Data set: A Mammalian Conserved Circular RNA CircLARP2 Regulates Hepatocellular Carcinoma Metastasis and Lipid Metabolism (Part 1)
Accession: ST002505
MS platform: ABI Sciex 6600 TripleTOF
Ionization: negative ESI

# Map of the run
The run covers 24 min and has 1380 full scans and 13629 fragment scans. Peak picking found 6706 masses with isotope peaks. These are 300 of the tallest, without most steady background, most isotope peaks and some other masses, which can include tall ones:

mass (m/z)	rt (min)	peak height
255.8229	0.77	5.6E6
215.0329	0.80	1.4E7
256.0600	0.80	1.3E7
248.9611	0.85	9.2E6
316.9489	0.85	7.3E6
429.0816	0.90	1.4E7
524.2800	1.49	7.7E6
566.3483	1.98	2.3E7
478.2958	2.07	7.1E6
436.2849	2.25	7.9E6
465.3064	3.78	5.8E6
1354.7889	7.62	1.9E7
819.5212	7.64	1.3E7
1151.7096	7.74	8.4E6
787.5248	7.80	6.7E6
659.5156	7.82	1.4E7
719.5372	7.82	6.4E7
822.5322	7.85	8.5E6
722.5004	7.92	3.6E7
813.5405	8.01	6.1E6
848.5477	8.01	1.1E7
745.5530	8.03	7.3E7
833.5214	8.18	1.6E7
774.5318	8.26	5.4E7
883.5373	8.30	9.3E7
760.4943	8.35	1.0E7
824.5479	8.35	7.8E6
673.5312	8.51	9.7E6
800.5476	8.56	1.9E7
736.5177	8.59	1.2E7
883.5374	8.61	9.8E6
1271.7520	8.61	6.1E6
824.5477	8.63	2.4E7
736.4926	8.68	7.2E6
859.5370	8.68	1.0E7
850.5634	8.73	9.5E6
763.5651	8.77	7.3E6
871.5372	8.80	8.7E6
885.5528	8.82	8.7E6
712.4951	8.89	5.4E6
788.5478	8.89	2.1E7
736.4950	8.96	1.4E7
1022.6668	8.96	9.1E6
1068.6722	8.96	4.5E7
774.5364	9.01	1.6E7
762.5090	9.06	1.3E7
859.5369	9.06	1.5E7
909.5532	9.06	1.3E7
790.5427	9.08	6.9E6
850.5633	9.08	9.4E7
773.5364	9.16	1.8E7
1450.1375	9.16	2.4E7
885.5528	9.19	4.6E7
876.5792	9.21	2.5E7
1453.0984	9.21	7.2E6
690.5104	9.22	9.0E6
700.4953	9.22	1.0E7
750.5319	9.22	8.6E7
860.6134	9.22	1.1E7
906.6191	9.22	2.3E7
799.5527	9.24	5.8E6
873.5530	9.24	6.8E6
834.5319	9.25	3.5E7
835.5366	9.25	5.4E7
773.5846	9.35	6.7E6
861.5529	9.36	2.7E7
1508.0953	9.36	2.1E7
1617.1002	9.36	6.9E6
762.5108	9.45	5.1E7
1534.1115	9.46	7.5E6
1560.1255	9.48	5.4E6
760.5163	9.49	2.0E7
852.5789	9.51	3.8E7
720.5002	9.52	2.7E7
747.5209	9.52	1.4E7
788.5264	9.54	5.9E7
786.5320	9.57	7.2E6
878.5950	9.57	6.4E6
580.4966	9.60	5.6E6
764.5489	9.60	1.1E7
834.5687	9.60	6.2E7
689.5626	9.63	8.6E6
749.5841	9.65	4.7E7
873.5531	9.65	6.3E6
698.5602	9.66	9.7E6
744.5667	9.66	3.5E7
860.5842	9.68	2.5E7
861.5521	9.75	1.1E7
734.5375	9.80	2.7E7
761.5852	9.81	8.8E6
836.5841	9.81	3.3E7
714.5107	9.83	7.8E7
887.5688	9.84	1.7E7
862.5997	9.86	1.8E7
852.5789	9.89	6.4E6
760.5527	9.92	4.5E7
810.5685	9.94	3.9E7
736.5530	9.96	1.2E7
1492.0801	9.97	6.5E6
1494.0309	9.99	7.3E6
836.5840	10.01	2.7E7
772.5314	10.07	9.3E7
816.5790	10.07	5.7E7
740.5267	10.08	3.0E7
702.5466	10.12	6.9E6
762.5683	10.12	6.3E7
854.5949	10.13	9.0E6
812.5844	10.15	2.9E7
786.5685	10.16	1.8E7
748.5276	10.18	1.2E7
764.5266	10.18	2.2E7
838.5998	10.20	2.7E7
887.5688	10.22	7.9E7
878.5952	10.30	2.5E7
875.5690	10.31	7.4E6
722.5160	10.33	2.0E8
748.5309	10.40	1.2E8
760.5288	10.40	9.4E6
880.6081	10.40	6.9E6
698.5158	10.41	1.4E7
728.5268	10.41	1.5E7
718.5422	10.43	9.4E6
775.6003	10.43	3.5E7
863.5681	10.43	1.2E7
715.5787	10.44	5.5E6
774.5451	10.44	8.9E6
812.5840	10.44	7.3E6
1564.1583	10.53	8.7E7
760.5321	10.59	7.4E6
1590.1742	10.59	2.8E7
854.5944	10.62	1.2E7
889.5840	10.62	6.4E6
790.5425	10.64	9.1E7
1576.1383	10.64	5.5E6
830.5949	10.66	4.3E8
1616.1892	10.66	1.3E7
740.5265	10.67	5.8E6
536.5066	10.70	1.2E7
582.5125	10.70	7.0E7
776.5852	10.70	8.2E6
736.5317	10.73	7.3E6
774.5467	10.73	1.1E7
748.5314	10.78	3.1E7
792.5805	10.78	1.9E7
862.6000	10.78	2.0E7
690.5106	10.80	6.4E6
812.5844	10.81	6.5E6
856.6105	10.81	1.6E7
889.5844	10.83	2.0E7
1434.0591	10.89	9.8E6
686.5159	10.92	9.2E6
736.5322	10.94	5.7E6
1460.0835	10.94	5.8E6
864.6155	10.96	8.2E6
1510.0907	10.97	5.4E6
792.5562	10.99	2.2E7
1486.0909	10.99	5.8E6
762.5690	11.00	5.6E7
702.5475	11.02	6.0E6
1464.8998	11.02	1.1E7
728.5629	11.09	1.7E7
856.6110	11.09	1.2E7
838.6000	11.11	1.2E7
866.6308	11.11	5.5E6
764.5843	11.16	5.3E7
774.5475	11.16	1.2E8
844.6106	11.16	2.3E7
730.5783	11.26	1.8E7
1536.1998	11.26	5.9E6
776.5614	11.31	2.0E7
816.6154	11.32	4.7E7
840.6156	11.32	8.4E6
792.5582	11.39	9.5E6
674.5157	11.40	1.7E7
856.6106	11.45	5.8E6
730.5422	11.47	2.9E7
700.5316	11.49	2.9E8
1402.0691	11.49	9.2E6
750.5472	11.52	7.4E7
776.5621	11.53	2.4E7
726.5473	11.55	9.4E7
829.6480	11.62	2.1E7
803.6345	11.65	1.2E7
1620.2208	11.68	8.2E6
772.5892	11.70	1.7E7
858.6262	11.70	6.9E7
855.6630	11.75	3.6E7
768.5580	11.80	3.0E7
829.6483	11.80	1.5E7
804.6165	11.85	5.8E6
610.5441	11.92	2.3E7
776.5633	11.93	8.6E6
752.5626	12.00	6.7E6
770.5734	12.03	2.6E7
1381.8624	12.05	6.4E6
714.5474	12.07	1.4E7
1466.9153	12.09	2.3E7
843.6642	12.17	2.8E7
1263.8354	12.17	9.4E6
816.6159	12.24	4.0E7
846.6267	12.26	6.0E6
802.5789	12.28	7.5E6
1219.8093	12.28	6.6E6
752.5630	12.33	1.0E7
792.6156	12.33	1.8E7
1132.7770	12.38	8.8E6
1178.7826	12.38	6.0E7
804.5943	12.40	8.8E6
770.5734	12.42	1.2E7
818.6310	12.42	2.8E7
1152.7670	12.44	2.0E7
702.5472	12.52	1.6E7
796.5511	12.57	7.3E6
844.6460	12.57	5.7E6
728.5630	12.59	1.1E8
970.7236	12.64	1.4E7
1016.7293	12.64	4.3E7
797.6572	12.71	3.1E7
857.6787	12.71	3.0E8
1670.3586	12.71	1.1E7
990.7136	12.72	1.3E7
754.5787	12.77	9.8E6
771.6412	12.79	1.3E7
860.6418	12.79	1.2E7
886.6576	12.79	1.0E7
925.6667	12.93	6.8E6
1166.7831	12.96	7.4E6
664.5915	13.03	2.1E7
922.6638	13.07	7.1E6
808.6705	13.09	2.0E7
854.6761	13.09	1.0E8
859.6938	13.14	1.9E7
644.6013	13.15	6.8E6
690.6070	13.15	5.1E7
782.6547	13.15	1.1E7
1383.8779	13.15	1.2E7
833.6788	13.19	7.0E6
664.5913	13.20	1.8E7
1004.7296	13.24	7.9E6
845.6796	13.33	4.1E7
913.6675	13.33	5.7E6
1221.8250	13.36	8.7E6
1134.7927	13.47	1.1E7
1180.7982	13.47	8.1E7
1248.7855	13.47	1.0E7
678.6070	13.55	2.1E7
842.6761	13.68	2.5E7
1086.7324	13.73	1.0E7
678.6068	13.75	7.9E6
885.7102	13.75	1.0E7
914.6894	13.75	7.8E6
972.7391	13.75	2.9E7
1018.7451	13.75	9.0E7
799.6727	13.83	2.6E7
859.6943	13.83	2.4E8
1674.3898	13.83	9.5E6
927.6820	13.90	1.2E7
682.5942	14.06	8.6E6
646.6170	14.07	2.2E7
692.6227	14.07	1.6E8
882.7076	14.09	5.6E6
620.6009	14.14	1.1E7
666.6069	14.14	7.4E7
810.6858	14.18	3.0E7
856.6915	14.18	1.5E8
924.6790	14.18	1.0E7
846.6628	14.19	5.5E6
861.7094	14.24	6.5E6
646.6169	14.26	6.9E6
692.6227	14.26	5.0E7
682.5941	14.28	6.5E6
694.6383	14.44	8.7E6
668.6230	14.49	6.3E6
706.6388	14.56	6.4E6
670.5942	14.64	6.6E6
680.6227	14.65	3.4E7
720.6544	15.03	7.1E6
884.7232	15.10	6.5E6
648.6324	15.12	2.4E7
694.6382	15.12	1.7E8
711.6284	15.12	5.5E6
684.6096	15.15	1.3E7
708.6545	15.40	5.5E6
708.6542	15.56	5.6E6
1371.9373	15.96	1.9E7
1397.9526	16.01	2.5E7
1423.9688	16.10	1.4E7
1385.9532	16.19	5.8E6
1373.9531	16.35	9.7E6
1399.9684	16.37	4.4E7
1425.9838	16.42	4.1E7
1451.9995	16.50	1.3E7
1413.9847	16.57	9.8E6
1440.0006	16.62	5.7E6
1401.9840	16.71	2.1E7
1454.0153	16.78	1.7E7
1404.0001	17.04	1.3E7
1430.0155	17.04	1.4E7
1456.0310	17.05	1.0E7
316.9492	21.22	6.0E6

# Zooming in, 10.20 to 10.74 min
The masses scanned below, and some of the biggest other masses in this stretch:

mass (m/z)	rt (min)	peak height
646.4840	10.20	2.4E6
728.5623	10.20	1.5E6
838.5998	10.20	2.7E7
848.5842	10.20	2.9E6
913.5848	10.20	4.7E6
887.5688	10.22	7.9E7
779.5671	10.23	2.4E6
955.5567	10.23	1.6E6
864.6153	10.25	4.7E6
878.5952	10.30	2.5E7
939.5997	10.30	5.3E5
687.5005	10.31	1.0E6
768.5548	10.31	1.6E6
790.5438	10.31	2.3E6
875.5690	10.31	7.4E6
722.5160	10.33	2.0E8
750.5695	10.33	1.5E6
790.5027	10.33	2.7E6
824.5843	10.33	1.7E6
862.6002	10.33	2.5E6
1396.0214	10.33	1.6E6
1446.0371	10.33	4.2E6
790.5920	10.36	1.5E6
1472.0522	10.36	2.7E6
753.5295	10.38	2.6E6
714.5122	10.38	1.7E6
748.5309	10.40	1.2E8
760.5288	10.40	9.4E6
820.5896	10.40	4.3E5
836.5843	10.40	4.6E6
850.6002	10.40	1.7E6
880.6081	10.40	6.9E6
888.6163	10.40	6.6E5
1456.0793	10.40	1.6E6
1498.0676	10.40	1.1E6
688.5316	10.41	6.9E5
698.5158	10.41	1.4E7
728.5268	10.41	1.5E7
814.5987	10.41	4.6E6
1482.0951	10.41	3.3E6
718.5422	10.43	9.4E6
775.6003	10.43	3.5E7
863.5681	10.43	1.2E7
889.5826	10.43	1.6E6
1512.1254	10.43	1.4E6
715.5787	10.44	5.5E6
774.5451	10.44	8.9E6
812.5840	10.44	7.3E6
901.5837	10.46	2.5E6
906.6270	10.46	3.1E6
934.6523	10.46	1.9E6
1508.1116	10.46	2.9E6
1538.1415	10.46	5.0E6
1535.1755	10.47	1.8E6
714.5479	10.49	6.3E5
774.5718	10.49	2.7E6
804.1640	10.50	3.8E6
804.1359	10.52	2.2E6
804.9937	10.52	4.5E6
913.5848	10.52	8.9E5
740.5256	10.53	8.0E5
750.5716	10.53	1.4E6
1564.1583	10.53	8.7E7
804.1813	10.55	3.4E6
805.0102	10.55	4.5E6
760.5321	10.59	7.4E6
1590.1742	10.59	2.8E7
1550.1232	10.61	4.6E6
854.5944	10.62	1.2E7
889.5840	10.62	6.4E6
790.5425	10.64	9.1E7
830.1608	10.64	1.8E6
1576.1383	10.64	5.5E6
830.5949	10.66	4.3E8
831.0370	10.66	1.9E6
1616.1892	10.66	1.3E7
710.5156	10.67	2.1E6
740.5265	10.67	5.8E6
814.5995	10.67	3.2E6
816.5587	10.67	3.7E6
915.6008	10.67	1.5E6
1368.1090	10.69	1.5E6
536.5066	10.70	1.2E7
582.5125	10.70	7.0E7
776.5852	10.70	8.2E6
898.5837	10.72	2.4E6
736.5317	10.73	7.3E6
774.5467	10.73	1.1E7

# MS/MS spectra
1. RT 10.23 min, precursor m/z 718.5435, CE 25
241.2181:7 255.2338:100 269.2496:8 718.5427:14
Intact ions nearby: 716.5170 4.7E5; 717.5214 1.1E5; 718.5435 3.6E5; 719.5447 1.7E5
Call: Likely the lipid PE 34:0 (C39H78NO8P, [M-H]-).
Peak assignments: m/z 241.2181 C15H29O2-; m/z 255.2338 C16H31O2-; m/z 269.2496 C17H33O2-; m/z 718.5427 C39H77NO8P- precursor

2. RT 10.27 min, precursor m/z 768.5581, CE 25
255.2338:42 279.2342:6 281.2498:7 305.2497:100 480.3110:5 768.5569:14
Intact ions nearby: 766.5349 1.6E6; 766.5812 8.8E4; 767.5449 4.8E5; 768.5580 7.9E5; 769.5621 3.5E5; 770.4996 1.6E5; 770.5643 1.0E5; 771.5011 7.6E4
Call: The ion is C43H79NO8P-. Class: Glycerophospholipids.
Peak assignments: m/z 255.2338 C16H31O2-; m/z 279.2342 C18H31O2-; m/z 281.2498 C18H33O2-; m/z 305.2497 C20H33O2-; m/z 480.3110 C23H47NO7P-; m/z 768.5569 C43H79NO8P- precursor

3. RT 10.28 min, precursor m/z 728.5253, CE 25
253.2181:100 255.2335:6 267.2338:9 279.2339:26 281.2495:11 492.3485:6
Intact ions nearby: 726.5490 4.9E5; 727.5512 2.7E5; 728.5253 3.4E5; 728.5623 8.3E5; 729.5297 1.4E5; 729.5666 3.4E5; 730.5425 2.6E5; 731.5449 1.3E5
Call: C40H75NO8P-; most likely C40H76NO8P as [M-H]-. No structure assigned. Class: Glycerophospholipids. The spectrum may be mixed.
Peak assignments: m/z 253.2181 C16H29O2-; m/z 255.2335 C16H31O2-; m/z 267.2338 C17H31O2-; m/z 279.2339 C18H31O2-; m/z 281.2495 C18H33O2-; m/z 492.3485 C25H51NO6P-

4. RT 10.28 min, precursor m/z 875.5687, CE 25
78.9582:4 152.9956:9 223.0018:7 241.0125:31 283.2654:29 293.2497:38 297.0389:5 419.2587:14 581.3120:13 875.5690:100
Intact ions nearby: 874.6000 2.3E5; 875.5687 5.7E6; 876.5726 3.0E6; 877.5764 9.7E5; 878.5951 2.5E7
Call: [M-H]- of PI 18:0_19:2, C46H85O13P (rule-based lipid annotation).
Peak assignments: m/z 152.9956 C3H6O5P-; m/z 223.0018 C6H8O7P-; m/z 241.0125 C6H10O8P-; m/z 283.2654 C18H35O2-; m/z 293.2497 C19H33O2-; m/z 297.0389 C9H14O9P-; m/z 419.2587 C21H40O6P-; m/z 581.3120 C27H50O11P-; m/z 875.5690 C46H84O13P- precursor

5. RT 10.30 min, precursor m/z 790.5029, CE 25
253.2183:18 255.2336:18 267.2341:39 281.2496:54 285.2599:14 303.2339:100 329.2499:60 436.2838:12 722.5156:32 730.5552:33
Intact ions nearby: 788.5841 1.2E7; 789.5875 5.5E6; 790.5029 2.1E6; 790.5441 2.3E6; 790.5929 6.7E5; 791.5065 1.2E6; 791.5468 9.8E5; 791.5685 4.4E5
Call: [M-H+HCOONa]- of PE O-36:5, C41H74NO7P. Another ion of the same compound would help confirm this.
Peak assignments: m/z 253.2183 C16H29O2-; m/z 255.2336 C16H31O2-; m/z 267.2341 C17H31O2-; m/z 281.2496 C18H33O2-; m/z 285.2599 C21H33-; m/z 303.2339 C20H31O2-; m/z 329.2499 C22H33O2-; m/z 722.5156 C41H73NO7P- (CHNaO2 lost)

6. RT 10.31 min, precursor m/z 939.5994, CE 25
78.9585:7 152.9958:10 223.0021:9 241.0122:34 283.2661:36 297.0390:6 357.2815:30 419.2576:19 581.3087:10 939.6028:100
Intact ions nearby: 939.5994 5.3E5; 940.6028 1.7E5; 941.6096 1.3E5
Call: Fragments are those of a phosphatidylinositol. Mass fits PI 18:0_24:5, C51H89O13P, as [M-H]-.
Peak assignments: m/z 78.9585 O3P-; m/z 152.9958 C3H6O5P-; m/z 223.0021 C6H8O7P-; m/z 241.0122 C6H10O8P-; m/z 283.2661 C18H35O2-; m/z 297.0390 C9H14O9P-; m/z 357.2815 C24H37O2-; m/z 419.2576 C21H40O6P-; m/z 939.6028 C51H88O13P- precursor

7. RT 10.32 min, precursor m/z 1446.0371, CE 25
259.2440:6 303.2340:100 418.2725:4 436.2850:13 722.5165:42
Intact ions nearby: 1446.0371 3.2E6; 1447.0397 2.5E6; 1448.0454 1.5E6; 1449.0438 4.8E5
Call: Appears at about the same time as scan 5, and the two masses fit one molecule, C41H74NO7P, as [M-H+HCOONa]- there and [2M-H]- here. The ion is then C82H147N2O14P2-.
Peak assignments: m/z 259.2440 C19H31-; m/z 303.2340 C20H31O2-; m/z 436.2850 C21H43NO6P-

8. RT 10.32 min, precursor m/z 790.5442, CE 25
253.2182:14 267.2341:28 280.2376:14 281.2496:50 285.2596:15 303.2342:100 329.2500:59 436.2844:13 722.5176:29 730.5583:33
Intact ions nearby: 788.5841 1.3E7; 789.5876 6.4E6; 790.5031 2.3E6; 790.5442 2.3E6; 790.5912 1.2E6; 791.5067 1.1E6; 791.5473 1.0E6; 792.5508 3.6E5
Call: C45H77NO8P-; most likely C45H78NO8P as [M-H]-. No structure assigned. Class: Glycerophospholipids.
Peak assignments: m/z 253.2182 C16H29O2-; m/z 267.2341 C17H31O2-; m/z 281.2496 C18H33O2-; m/z 285.2596 C21H33-; m/z 303.2342 C20H31O2-; m/z 329.2500 C22H33O2-; m/z 436.2844 C21H43NO6P-; m/z 722.5176 C41H73NO7P- (C4H4O lost)

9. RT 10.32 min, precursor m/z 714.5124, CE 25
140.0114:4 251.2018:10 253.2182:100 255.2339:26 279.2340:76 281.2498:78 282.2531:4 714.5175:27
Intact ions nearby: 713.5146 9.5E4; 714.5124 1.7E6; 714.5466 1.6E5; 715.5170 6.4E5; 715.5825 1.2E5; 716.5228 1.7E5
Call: Level 3: PE 16:1_18:1 | C39H74NO8P | [M-H]-.
Peak assignments: m/z 140.0114 C2H7NO4P-; m/z 251.2018 C16H27O2-; m/z 253.2182 C16H29O2-; m/z 255.2339 C16H31O2-; m/z 279.2340 C18H31O2-; m/z 281.2498 C18H33O2-; m/z 714.5175 C39H73NO8P- precursor

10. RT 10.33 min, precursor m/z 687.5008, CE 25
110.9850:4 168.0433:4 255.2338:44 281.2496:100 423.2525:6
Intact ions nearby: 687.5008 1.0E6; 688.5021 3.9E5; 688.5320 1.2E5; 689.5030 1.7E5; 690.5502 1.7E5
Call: The ion is C38H72O8P-. Class: Glycerophospholipids.
Peak assignments: m/z 110.9850 CH4O4P-; m/z 255.2338 C16H31O2-; m/z 281.2496 C18H33O2-; m/z 423.2525 C20H40O7P-

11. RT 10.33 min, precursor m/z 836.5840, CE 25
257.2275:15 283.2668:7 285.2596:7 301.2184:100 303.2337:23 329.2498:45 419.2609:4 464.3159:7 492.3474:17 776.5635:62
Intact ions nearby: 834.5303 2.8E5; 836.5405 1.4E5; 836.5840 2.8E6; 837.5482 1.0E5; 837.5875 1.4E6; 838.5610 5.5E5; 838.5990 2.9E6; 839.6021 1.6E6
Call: [M+HCOO]- of PC O-38:6, C46H82NO7P.
Peak assignments: m/z 257.2275 C19H29-; m/z 285.2596 C21H33-; m/z 301.2184 C20H29O2-; m/z 303.2337 C20H31O2-; m/z 329.2498 C22H33O2-; m/z 419.2609 C28H35O3-; m/z 464.3159 C23H47NO6P-; m/z 492.3474 C25H51NO6P-; m/z 776.5635 C45H79NO7P- (C2H4O2 lost)

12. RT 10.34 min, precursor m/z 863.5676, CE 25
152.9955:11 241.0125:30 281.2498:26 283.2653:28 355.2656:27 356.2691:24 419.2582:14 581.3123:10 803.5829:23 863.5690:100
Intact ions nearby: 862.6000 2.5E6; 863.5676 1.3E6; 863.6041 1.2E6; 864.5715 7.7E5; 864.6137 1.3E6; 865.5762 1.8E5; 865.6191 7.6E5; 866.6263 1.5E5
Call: The fragments point to phosphatidylinositol: PI 18:0_18:1, C45H85O13P, [M-H]-.
Peak assignments: m/z 152.9955 C3H6O5P-; m/z 241.0125 C6H10O8P-; m/z 281.2498 C18H33O2-; m/z 283.2653 C18H35O2-; m/z 355.2656 C24H35O2-; m/z 419.2582 C21H40O6P-; m/z 581.3123 C27H50O11P-; m/z 863.5690 C45H84O13P- precursor

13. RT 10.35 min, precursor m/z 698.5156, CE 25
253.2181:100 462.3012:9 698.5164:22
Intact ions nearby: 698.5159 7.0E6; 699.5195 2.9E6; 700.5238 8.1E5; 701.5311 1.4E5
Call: The ion is C39H73NO7P-. Class: Glycerophospholipids.
Peak assignments: m/z 253.2181 C16H29O2-; m/z 462.3012 C23H45NO6P-; m/z 698.5164 C39H73NO7P- precursor

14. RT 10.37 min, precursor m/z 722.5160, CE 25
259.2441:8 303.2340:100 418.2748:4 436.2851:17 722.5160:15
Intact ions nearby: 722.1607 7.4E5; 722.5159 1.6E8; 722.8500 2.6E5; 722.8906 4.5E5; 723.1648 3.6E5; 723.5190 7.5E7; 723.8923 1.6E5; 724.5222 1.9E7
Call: Elutes with scan 5, and together they fit one molecule, C41H74NO7P, as [M-H+HCOONa]- there and [M-H]- here. That would make the ion C41H73NO7P-.
Peak assignments: m/z 259.2441 C19H31-; m/z 303.2340 C20H31O2-; m/z 418.2748 C21H41NO5P-; m/z 436.2851 C21H43NO6P-; m/z 722.5160 C41H73NO7P- precursor

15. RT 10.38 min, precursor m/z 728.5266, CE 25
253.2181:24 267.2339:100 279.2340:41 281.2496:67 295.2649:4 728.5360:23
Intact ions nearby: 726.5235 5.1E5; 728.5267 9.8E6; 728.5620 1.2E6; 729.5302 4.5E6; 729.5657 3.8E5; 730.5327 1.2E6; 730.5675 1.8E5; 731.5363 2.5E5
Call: Lipid: PE 17:1_18:1 (C40H76NO8P, [M-H]-). Chain lengths come from the fragments; sn-positions and double-bond positions are open.
Peak assignments: m/z 253.2181 C16H29O2-; m/z 267.2339 C17H31O2-; m/z 279.2340 C18H31O2-; m/z 281.2496 C18H33O2-; m/z 295.2649 C19H35O2-

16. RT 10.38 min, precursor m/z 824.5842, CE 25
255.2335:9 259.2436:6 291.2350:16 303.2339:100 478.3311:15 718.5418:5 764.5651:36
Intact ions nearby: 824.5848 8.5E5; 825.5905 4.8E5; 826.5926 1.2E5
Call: C46H83NO9P-; most likely C45H82NO7P as [M+HCOO]-. No structure assigned. Class: Glycerophospholipids.
Peak assignments: m/z 255.2335 C16H31O2-; m/z 259.2436 C19H31-; m/z 303.2339 C20H31O2-; m/z 478.3311 C24H49NO6P-

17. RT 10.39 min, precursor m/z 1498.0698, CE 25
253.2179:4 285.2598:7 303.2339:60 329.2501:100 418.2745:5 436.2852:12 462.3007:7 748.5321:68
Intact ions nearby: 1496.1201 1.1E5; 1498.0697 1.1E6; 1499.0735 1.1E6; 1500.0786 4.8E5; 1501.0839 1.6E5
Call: Tentative composition C86H151N2O14P2-. Class: Glycerophospholipids. Another ion of the same compound would help confirm this.
Peak assignments: m/z 253.2179 C16H29O2-; m/z 285.2598 C21H33-; m/z 303.2339 C20H31O2-; m/z 418.2745 C21H41NO5P-; m/z 436.2852 C21H43NO6P-; m/z 462.3007 C23H45NO6P-

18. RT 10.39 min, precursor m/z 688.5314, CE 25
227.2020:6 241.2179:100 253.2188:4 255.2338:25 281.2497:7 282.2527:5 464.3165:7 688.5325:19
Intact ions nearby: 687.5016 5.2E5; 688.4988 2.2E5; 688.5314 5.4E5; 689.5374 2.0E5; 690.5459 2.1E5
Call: C38H75NO7P-; most likely C38H76NO7P as [M-H]-. No structure assigned. Class: Glycerophospholipids.
Peak assignments: m/z 227.2020 C14H27O2-; m/z 241.2179 C15H29O2-; m/z 253.2188 C16H29O2-; m/z 255.2338 C16H31O2-; m/z 281.2497 C18H33O2-; m/z 464.3165 C23H47NO6P-; m/z 688.5325 C38H75NO7P- precursor

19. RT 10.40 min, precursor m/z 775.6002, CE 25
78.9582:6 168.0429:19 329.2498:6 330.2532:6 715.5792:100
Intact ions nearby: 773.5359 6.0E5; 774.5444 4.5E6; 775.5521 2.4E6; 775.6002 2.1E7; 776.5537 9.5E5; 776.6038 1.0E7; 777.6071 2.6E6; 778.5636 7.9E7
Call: Lipid: SM 36:1;O2 (C41H83N2O6P, [M+HCOO]-).
Peak assignments: m/z 168.0429 C4H11NO4P-; m/z 329.2498 C22H33O2-; m/z 715.5792 C40H80N2O6P- (C2H4O2 lost)

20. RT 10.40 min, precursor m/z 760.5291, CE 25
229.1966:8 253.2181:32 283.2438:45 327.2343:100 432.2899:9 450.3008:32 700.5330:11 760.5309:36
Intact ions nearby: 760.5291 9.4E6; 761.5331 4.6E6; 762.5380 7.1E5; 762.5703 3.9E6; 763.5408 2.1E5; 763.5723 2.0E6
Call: C44H75NO7P-; most likely C44H76NO7P as [M-H]-. No structure assigned. Class: Glycerophospholipids.
Peak assignments: m/z 229.1966 C17H25-; m/z 253.2181 C16H29O2-; m/z 283.2438 C21H31-; m/z 327.2343 C22H31O2-; m/z 432.2899 C22H43NO5P-; m/z 450.3008 C22H45NO6P-; m/z 760.5309 C44H75NO7P- precursor

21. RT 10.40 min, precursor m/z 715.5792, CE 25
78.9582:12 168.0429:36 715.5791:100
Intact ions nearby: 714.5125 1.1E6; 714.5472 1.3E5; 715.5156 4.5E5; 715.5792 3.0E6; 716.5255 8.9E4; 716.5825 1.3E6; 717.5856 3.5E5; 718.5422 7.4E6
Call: Elutes with scan 19, which has this ion among its fragments, so it may be a piece formed before the scan. Going by this scan only: C40H80N2O6P-; most likely C40H81N2O6P as [M-H]-. No structure assigned.
Peak assignments: m/z 168.0429 C4H11NO4P-; m/z 715.5791 C40H80N2O6P- precursor

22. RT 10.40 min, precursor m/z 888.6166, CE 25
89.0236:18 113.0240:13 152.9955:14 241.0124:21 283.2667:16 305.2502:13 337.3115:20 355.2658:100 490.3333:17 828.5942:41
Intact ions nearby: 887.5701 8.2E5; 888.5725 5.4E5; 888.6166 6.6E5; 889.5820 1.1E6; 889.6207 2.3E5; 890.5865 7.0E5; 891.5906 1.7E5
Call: A weak lead: PC O-42:8, C50H86NO7P, [M+HCOO]-.
Peak assignments: m/z 113.0240 C5H5O3-; m/z 152.9955 C3H6O5P-; m/z 241.0124 C6H10O8P-; m/z 305.2502 C20H33O2-; m/z 337.3115 C22H41O2-; m/z 355.2658 C24H35O2-; m/z 828.5942 C49H83NO7P- (C2H4O2 lost)

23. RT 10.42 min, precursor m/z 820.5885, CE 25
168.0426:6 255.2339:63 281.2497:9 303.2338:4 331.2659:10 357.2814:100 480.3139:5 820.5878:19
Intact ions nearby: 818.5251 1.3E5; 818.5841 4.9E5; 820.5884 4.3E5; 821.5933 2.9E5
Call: [M-H]- of PE 42:5, C47H84NO8P.
Peak assignments: m/z 255.2339 C16H31O2-; m/z 281.2497 C18H33O2-; m/z 303.2338 C20H31O2-; m/z 331.2659 C22H35O2-; m/z 357.2814 C24H37O2-; m/z 820.5878 C47H83NO8P- precursor

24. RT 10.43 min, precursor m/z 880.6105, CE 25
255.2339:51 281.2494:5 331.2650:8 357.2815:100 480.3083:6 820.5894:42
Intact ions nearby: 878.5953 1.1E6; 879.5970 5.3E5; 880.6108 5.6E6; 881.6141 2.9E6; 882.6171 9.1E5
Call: Level 3: PC 16:0_24:5 | C48H86NO8P | [M+HCOO]-.
Peak assignments: m/z 255.2339 C16H31O2-; m/z 281.2494 C18H33O2-; m/z 331.2650 C22H35O2-; m/z 357.2815 C24H37O2-; m/z 820.5894 C47H83NO8P- (C2H4O2 lost)

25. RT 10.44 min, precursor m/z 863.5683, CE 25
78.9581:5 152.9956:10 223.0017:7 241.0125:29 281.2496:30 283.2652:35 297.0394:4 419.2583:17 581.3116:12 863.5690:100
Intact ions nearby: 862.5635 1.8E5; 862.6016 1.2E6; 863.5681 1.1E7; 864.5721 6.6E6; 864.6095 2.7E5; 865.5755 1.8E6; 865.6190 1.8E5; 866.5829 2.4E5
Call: phosphatidylinositol; PI 18:0_18:1; C45H85O13P; [M-H]-.
Peak assignments: m/z 152.9956 C3H6O5P-; m/z 223.0017 C6H8O7P-; m/z 241.0125 C6H10O8P-; m/z 281.2496 C18H33O2-; m/z 283.2652 C18H35O2-; m/z 297.0394 C9H14O9P-; m/z 419.2583 C21H40O6P-; m/z 581.3116 C27H50O11P-; m/z 863.5690 C45H84O13P- precursor

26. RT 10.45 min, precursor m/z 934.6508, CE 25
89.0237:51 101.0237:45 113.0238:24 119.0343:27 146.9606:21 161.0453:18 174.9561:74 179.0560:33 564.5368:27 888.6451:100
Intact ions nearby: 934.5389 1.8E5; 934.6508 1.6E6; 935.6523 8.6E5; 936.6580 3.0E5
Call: The ion is C49H92NO15-.

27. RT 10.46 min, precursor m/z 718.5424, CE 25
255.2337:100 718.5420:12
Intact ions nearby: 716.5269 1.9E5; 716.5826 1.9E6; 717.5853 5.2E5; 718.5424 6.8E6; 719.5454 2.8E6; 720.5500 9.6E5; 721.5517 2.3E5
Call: The ion is C39H77NO8P-. Class: Glycerophospholipids.
Peak assignments: m/z 255.2337 C16H31O2-; m/z 718.5420 C39H77NO8P- precursor

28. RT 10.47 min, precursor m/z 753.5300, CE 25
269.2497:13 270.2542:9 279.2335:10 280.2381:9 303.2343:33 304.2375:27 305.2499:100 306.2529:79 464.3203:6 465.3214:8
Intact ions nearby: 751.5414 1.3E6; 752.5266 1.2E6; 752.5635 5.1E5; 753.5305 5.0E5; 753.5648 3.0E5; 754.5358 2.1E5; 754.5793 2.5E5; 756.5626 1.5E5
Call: Tentative composition C42H75NO8P-.

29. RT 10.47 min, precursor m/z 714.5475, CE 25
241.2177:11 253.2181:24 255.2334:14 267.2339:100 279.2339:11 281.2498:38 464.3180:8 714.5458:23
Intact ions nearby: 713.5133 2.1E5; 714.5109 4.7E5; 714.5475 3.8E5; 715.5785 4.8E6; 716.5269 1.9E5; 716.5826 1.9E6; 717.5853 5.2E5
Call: C40H77NO7P-; most likely C40H78NO7P as [M-H]-. No structure assigned. Class: Glycerophospholipids.
Peak assignments: m/z 241.2177 C15H29O2-; m/z 253.2181 C16H29O2-; m/z 255.2334 C16H31O2-; m/z 267.2339 C17H31O2-; m/z 279.2339 C18H31O2-; m/z 281.2498 C18H33O2-; m/z 714.5458 C40H77NO7P- precursor

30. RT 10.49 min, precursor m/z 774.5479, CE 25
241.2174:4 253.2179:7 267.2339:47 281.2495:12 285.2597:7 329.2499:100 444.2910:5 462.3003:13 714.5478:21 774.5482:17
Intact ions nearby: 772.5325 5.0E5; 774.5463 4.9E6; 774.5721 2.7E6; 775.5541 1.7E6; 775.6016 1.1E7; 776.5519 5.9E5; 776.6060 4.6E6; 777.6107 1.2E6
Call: Likely the lipid PE O-40:7 (C45H78NO7P, [M-H]-).
Peak assignments: m/z 241.2174 C15H29O2-; m/z 253.2179 C16H29O2-; m/z 267.2339 C17H31O2-; m/z 281.2495 C18H33O2-; m/z 285.2597 C21H33-; m/z 329.2499 C22H33O2-; m/z 444.2910 C23H43NO5P-; m/z 462.3003 C23H45NO6P-; m/z 774.5482 C45H77NO7P- precursor

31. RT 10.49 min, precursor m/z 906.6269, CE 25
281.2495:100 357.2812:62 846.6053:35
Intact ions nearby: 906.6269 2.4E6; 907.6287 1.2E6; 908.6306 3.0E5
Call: PC 18:1_24:5, C50H88NO8P, [M+HCOO]-; phosphatidylcholine by its class-specific fragments.
Peak assignments: m/z 281.2495 C18H33O2-; m/z 357.2812 C24H37O2-; m/z 846.6053 C49H85NO8P- (C2H4O2 lost)

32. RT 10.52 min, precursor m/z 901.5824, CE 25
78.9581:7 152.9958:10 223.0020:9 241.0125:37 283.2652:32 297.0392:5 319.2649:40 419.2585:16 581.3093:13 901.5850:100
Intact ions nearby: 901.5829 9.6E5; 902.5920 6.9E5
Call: Lipid: PI 18:0_21:3 (C48H87O13P, [M-H]-).
Peak assignments: m/z 152.9958 C3H6O5P-; m/z 223.0020 C6H8O7P-; m/z 241.0125 C6H10O8P-; m/z 283.2652 C18H35O2-; m/z 297.0392 C9H14O9P-; m/z 319.2649 C21H35O2-; m/z 419.2585 C21H40O6P-; m/z 901.5850 C48H86O13P- precursor

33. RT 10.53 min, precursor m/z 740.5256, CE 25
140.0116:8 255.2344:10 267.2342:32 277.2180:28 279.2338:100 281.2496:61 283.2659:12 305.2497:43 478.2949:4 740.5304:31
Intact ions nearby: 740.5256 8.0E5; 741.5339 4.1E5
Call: phosphatidylethanolamine; PE 18:1_18:2; C41H76NO8P; [M-H]-. Chain lengths come from the fragments; sn-positions and double-bond positions are open.
Peak assignments: m/z 140.0116 C2H7NO4P-; m/z 255.2344 C16H31O2-; m/z 267.2342 C17H31O2-; m/z 277.2180 C18H29O2-; m/z 279.2338 C18H31O2-; m/z 281.2496 C18H33O2-; m/z 283.2659 C18H35O2-; m/z 305.2497 C20H33O2-; m/z 478.2949 C23H45NO7P-; m/z 740.5304 C41H75NO8P- precursor

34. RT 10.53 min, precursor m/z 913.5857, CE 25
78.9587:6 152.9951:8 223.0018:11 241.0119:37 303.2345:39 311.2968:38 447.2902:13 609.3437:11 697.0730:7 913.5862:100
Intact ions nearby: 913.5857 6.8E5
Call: Fragments are those of a phosphatidylinositol. Mass fits PI 20:0_20:4, C49H87O13P, as [M-H]-.
Peak assignments: m/z 78.9587 O3P-; m/z 223.0018 C6H8O7P-; m/z 241.0119 C6H10O8P-; m/z 303.2345 C20H31O2-; m/z 311.2968 C20H39O2-; m/z 447.2902 C23H44O6P-; m/z 609.3437 C29H54O11P-; m/z 913.5862 C49H86O13P- precursor

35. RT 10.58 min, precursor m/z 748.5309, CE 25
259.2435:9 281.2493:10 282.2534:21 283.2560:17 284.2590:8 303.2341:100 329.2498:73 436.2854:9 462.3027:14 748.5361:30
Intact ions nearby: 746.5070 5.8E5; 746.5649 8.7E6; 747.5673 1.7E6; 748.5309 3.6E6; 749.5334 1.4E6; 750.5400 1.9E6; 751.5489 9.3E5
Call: C43H75NO7P-; most likely C43H76NO7P as [M-H]-. No structure assigned. Class: Glycerophospholipids.
Peak assignments: m/z 259.2435 C19H31-; m/z 281.2493 C18H33O2-; m/z 303.2341 C20H31O2-; m/z 329.2498 C22H33O2-; m/z 436.2854 C21H43NO6P-; m/z 748.5361 C43H75NO7P- precursor

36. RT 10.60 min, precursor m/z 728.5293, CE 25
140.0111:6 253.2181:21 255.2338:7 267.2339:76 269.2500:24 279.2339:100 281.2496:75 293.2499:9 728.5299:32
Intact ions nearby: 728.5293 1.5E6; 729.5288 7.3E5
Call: The fragments point to phosphatidylethanolamine: PE 17:1_18:1, C40H76NO8P, [M-H]-.
Peak assignments: m/z 253.2181 C16H29O2-; m/z 255.2338 C16H31O2-; m/z 267.2339 C17H31O2-; m/z 269.2500 C17H33O2-; m/z 279.2339 C18H31O2-; m/z 281.2496 C18H33O2-; m/z 293.2499 C19H33O2-; m/z 728.5299 C40H75NO8P- precursor

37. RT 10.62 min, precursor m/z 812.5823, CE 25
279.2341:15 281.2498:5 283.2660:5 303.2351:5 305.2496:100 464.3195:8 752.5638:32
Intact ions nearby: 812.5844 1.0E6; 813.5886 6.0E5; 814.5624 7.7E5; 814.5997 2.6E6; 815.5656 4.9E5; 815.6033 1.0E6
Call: C45H83NO9P-; most likely C44H82NO7P as [M+HCOO]-. No structure assigned. Class: Glycerophospholipids.
Peak assignments: m/z 279.2341 C18H31O2-; m/z 281.2498 C18H33O2-; m/z 283.2660 C18H35O2-; m/z 305.2496 C20H33O2-; m/z 752.5638 C43H79NO7P- (C2H4O2 lost)

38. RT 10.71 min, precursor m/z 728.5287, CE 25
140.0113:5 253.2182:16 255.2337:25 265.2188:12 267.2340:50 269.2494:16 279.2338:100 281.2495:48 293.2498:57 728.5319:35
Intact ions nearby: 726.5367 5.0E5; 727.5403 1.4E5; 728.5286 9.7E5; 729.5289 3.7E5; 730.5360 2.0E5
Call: Fragments are those of a phosphatidylethanolamine. Mass fits PE 35:2, C40H76NO8P, as [M-H]-.
Peak assignments: m/z 253.2182 C16H29O2-; m/z 255.2337 C16H31O2-; m/z 265.2188 C17H29O2-; m/z 267.2340 C17H31O2-; m/z 269.2494 C17H33O2-; m/z 279.2338 C18H31O2-; m/z 281.2495 C18H33O2-; m/z 293.2498 C19H33O2-; m/z 728.5319 C40H75NO8P- precursor

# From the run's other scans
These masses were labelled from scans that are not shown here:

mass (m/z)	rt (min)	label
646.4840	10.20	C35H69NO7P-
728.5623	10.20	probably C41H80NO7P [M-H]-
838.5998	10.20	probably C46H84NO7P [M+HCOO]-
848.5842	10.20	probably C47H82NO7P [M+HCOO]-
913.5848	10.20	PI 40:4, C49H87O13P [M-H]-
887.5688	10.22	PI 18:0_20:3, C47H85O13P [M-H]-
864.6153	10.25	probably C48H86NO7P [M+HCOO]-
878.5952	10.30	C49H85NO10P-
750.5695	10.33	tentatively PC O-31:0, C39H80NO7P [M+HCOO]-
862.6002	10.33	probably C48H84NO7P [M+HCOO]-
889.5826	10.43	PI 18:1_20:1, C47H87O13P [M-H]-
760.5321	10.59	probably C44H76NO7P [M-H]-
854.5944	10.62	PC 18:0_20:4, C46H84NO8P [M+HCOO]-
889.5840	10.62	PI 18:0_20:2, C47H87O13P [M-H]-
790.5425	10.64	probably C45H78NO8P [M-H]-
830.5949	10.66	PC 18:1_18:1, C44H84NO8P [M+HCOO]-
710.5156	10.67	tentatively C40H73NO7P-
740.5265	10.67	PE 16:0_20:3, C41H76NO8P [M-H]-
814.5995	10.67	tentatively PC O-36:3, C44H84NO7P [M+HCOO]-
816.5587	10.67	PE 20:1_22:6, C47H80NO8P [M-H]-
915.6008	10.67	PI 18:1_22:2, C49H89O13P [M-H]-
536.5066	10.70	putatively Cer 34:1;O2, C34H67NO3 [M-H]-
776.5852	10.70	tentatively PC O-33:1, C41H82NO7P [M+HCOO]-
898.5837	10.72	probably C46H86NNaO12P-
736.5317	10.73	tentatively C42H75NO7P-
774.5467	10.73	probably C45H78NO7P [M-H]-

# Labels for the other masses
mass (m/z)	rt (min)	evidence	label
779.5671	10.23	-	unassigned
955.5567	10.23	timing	probably [M-H+HCOONa]- of the molecule that gives 887.5688 (PI 18:0_20:3)
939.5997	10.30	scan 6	PI 18:0_24:5, C51H89O13P [M-H]-
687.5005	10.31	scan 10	C38H72O8P-
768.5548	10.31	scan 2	C43H79NO8P-
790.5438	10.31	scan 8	probably C45H78NO8P [M-H]-
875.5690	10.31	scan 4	PI 18:0_19:2, C46H85O13P [M-H]-
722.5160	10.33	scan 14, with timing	probably [M-H]- of the molecule that gives 790.5027 (likely PE O-36:5)
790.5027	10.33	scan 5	likely PE O-36:5, C41H74NO7P [M-H+HCOONa]-
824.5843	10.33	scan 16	probably C45H82NO7P [M+HCOO]-
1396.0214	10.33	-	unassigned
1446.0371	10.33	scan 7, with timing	probably [2M-H]- of the molecule that gives 790.5027 (likely PE O-36:5)
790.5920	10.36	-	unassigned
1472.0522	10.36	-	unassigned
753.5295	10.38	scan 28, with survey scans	probably an isotope peak of 752.5261
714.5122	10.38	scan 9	PE 16:1_18:1, C39H74NO8P [M-H]-
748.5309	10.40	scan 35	probably C43H76NO7P [M-H]-
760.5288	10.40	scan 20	probably C44H76NO7P [M-H]-
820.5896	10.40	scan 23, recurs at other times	PE 42:5, C47H84NO8P [M-H]- (perhaps background, or a peak's tail)
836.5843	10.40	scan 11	PC O-38:6, C46H82NO7P [M+HCOO]-
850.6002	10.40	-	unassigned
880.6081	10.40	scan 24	PC 16:0_24:5, C48H86NO8P [M+HCOO]-
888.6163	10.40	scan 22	tentatively PC O-42:8, C50H86NO7P [M+HCOO]-
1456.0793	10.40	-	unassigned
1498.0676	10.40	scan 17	tentatively C86H151N2O14P2-
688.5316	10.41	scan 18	probably C38H76NO7P [M-H]-
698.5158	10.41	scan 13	C39H73NO7P-
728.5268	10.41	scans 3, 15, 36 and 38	PE 17:1_18:1, C40H76NO8P [M-H]-
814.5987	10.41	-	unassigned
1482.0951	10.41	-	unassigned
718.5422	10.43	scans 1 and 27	likely PE 34:0, C39H78NO8P [M-H]-
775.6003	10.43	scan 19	SM 36:1;O2, C41H83N2O6P [M+HCOO]-
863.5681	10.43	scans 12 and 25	PI 18:0_18:1, C45H85O13P [M-H]-
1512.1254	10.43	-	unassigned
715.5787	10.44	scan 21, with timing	C40H80N2O6P-, probably an in-source fragment of the molecule that gives 775.6003 (SM 36:1;O2)
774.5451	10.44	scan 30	likely PE O-40:7, C45H78NO7P [M-H]-
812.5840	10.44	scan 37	probably C44H82NO7P [M+HCOO]-
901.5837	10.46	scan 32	PI 18:0_21:3, C48H87O13P [M-H]-
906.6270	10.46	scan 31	PC 18:1_24:5, C50H88NO8P [M+HCOO]-
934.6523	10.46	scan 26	probably C49H92NO15-
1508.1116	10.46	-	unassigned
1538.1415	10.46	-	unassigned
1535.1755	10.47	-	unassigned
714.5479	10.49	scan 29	probably C40H78NO7P [M-H]-
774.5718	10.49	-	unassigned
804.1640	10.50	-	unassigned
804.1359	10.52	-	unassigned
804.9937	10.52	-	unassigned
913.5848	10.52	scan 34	PI 20:0_20:4, C49H87O13P [M-H]-
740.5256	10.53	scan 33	PE 18:1_18:2, C41H76NO8P [M-H]-
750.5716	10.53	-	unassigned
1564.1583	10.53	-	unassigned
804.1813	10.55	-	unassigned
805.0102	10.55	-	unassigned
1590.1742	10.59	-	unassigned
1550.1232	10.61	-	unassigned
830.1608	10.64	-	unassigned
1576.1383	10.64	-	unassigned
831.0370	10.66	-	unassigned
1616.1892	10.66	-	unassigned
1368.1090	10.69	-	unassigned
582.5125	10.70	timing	probably [M+HCOO]- of the molecule that gives 536.5066 (putatively Cer 34:1;O2)

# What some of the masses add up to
- At 10.22 min, 2 masses probably come from one molecule, PI 18:0_20:3 (C47H85O13P): 887.5688 [M-H]- and 955.5567 [M-H+HCOONa]-.
- At 10.33 min, 3 masses probably come from one molecule, likely PE O-36:5 (C41H74NO7P): 790.5027 [M-H+HCOONa]-, 722.5160 [M-H]- and 1446.0371 [2M-H]-.
- At 10.43 min, 2 masses probably come from one molecule, SM 36:1;O2 (C41H83N2O6P): 775.6003 [M+HCOO]- and 715.5787 fragment.
- At 10.70 min, 2 masses probably come from one molecule, putatively Cer 34:1;O2 (C34H67NO3): 536.5066 [M-H]- and 582.5125 [M+HCOO]-.